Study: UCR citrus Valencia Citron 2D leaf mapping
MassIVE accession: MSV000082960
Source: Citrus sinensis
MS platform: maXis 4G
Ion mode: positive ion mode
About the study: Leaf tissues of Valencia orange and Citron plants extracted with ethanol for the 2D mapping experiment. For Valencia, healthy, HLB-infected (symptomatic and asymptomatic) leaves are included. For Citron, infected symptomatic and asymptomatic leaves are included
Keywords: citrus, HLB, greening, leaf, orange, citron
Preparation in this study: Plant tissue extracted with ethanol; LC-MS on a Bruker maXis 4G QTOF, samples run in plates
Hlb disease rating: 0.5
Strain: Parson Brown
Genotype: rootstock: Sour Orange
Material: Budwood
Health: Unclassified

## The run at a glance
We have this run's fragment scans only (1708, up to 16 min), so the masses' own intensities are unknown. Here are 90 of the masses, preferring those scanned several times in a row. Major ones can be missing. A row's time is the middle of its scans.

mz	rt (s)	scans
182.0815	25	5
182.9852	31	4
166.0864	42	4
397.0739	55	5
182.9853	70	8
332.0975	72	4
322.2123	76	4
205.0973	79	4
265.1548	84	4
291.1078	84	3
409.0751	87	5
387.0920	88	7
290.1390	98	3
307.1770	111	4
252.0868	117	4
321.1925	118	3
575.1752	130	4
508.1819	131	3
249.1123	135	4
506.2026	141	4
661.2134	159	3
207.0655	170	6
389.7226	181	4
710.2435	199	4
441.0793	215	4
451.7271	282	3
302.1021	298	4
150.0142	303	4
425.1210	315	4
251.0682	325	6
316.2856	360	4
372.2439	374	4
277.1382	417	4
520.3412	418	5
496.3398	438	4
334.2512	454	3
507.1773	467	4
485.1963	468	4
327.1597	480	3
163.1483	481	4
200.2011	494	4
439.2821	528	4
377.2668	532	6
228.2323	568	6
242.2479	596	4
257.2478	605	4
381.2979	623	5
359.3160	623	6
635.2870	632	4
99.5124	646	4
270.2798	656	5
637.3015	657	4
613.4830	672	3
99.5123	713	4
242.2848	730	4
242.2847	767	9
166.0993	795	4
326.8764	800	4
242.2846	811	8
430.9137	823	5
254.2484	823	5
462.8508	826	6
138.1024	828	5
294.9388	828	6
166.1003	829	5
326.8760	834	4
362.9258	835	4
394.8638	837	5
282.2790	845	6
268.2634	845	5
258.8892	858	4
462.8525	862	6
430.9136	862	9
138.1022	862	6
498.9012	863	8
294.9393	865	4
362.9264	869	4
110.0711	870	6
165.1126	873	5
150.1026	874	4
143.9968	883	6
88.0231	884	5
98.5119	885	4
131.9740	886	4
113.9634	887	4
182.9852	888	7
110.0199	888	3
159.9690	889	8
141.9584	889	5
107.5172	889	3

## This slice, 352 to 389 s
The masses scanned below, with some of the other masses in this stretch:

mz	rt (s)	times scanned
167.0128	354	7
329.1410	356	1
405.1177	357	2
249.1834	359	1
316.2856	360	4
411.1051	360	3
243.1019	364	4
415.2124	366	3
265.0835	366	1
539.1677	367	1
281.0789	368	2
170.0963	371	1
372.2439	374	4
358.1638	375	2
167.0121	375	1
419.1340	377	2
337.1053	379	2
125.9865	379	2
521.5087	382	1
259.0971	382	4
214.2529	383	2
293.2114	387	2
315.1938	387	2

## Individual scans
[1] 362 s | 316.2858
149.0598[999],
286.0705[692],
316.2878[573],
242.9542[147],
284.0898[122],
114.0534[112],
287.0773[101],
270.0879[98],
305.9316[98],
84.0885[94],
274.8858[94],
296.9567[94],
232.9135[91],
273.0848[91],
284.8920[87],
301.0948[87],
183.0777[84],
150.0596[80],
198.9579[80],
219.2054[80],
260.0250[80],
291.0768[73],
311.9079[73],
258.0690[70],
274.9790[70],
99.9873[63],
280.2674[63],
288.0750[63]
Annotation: Tentative composition C18H38NO3+. A better scan would help confirm this.

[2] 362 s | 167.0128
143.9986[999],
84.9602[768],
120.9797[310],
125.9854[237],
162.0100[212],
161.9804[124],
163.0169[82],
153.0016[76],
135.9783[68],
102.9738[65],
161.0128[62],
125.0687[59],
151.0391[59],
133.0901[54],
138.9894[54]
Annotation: Probably not a sample metabolite as such: calcium adduct ion, CaC5H7N2O2+.

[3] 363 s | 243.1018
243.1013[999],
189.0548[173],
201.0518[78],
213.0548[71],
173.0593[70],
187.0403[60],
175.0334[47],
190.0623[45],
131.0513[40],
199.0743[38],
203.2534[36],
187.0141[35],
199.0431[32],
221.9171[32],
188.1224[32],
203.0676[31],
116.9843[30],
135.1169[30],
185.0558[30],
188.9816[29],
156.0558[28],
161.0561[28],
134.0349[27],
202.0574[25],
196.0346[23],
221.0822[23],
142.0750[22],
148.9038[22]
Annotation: Ion formula C15H15O3+; adduct and structure open.

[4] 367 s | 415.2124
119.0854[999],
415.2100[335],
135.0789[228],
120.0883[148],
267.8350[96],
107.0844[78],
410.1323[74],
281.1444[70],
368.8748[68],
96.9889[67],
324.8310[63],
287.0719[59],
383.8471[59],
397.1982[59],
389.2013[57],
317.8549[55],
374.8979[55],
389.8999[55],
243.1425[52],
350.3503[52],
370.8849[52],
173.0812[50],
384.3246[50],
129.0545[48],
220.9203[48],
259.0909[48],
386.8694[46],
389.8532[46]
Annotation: C24H31O6+; most likely C24H30O6 as [M+H]+. No structure assigned.
Peaks:
  107.0844 = C8H11+
  119.0854 = C9H11+
  129.0545 = C6H9O3+
  135.0789 = C9H11O+
  173.0812 = C8H13O4+
  397.1982 = C24H29O5+ (H2O lost)
  415.2100 = precursor

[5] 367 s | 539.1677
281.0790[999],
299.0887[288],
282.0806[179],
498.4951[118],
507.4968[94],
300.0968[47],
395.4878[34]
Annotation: Ion formula C30H28NaO8+; adduct and structure open. A better scan would help confirm this.

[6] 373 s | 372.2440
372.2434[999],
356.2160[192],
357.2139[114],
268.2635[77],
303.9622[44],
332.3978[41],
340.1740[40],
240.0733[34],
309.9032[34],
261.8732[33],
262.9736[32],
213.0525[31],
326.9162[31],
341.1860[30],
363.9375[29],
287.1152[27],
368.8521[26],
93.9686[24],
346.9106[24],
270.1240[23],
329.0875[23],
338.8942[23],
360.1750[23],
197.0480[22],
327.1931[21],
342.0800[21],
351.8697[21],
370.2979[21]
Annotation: Tentative composition C25H30N3+.

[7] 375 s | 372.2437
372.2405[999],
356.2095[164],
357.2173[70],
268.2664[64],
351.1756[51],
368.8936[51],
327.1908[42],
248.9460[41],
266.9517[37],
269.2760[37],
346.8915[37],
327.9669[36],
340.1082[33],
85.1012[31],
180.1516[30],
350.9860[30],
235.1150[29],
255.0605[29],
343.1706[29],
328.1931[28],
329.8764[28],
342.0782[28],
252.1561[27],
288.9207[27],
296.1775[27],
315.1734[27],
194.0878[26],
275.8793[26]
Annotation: [M]+ of C25H30N3; best candidate, uncertain: Gentian violet cation, CN(C)c1ccc(C(=C2C=CC(=[N+](C)C)C=C2)c2ccc(N(C)C)cc2)cc1.

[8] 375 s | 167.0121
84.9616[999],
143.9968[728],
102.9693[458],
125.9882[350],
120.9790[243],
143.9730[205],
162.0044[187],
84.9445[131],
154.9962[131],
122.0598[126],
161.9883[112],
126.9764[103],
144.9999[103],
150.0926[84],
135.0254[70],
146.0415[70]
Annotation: Likely inorganic or metal-containing ion.

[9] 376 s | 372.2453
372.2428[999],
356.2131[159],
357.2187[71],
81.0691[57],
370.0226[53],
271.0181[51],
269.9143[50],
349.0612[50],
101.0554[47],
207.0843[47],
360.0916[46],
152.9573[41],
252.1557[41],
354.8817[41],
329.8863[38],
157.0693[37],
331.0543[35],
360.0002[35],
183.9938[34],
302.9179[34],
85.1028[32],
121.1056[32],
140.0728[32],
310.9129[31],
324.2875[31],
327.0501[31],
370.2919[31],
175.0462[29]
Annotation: [M]+ of C25H30N3; best candidate, uncertain: Gentian violet cation, CN(C)c1ccc(C(=C2C=CC(=[N+](C)C)C=C2)c2ccc(N(C)C)cc2)cc1.

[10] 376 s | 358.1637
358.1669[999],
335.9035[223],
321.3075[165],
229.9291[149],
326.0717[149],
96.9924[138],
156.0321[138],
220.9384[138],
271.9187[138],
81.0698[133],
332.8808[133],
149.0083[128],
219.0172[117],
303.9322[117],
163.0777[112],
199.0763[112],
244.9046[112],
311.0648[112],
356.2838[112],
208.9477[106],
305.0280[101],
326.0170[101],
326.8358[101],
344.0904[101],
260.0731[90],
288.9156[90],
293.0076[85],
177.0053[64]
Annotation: Tentative composition C20H24NO5+. A better scan would help confirm this. Much of the strong signal is not assigned to this ion.

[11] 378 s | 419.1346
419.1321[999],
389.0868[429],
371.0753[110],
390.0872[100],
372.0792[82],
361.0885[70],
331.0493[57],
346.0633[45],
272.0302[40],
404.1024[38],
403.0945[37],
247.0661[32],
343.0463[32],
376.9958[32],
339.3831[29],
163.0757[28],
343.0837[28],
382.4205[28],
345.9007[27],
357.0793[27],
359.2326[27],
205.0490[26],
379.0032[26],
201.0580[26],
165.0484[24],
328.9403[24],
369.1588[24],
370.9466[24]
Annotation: C21H23O9+; most likely C21H22O9 as [M+H]+. No structure assigned.
Peaks:
  163.0757 = C10H11O2+
  205.0490 = C11H9O4+
  343.0837 = C18H15O7+ (C3H8O2 lost)
  361.0885 = C18H17O8+ (C3H6O lost)
  371.0753 = C19H15O8+
  389.0868 = C19H17O9+ (C2H6 lost)
  419.1321 = precursor

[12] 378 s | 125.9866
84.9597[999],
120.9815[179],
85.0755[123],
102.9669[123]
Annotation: Probably not a sample metabolite as such: calcium adduct ion, CaC3H4NO2+. A better scan would help confirm this.

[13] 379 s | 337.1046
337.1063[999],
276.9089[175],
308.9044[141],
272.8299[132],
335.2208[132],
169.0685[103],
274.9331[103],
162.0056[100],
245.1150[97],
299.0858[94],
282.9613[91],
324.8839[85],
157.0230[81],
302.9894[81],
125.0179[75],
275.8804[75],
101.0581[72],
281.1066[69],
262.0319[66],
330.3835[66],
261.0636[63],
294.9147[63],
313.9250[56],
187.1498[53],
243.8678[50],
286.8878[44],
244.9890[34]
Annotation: Tentative composition C18H18NaO5+. This ion alone may not settle the call.

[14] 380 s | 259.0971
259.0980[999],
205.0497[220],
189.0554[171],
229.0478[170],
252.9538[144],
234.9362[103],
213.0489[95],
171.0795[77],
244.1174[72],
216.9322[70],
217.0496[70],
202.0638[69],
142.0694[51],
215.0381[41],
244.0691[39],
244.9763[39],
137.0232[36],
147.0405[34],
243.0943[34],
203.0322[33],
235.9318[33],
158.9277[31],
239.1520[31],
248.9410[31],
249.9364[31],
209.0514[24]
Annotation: C15H15O4+; most likely C15H14O4 as [M+H]+. No structure assigned.

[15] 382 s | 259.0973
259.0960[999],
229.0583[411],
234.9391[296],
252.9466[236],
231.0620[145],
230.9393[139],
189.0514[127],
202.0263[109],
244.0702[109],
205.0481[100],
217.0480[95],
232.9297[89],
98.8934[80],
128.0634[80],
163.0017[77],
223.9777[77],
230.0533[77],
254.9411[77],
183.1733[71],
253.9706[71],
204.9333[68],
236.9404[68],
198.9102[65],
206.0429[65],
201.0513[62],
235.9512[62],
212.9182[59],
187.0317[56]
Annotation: Ion formula C15H15O4+; adduct and structure open. A better scan would help confirm this. Much of the strong signal is not assigned to this ion.

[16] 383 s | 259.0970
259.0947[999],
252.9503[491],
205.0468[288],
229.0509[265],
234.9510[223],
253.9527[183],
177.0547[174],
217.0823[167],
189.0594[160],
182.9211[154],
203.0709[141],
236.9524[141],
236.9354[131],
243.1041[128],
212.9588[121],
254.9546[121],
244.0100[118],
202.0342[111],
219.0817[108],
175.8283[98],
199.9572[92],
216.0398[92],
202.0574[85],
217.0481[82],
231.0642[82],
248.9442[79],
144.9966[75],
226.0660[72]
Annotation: Ion formula C15H15O4+; adduct and structure open. A better scan would help confirm this. Much of the strong signal is not assigned to this ion.

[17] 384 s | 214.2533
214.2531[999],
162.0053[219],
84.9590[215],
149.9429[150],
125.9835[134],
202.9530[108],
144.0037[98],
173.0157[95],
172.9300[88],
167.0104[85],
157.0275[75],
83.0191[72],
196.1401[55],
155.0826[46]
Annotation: Tentative composition C14H32N+.

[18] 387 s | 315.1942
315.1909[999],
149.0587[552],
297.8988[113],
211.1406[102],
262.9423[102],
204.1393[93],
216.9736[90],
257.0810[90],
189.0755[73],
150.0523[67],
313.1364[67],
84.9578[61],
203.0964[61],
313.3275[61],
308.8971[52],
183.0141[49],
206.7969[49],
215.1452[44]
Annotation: Ion formula C18H28NaO3+; adduct and structure open. This ion alone may not settle the call.

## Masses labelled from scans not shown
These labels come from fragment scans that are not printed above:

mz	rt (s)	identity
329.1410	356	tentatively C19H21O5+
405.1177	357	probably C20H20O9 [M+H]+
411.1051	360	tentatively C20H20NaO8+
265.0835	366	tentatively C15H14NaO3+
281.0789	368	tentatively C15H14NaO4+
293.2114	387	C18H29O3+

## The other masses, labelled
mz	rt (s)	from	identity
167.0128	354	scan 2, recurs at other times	probably a calcium adduct ion (perhaps background, or a peak's tail)
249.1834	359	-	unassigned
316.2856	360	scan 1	tentatively C18H38NO3+
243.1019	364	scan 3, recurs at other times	probably C15H15O3+ (perhaps background, or a peak's tail)
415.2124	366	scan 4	probably C24H30O6 [M+H]+
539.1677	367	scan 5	probably C30H28NaO8+
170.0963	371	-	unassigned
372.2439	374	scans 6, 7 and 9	tentatively Gentian violet cation, C25H30N3 [M]+, usually a lab contaminant
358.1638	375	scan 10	tentatively C20H24NO5+ (the spectrum may be mixed)
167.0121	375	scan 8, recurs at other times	probably an inorganic or metal-containing ion (perhaps background, or a peak's tail)
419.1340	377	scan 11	probably C21H22O9 [M+H]+
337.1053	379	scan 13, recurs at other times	tentatively C18H18NaO5+ (perhaps background, or a peak's tail)
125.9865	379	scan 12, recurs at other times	probably a calcium adduct ion (perhaps background, or a peak's tail)
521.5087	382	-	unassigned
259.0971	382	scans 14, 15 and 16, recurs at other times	probably C15H14O4 [M+H]+ (perhaps background, or a peak's tail)
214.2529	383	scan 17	tentatively C14H32N+
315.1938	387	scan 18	probably C18H28NaO3+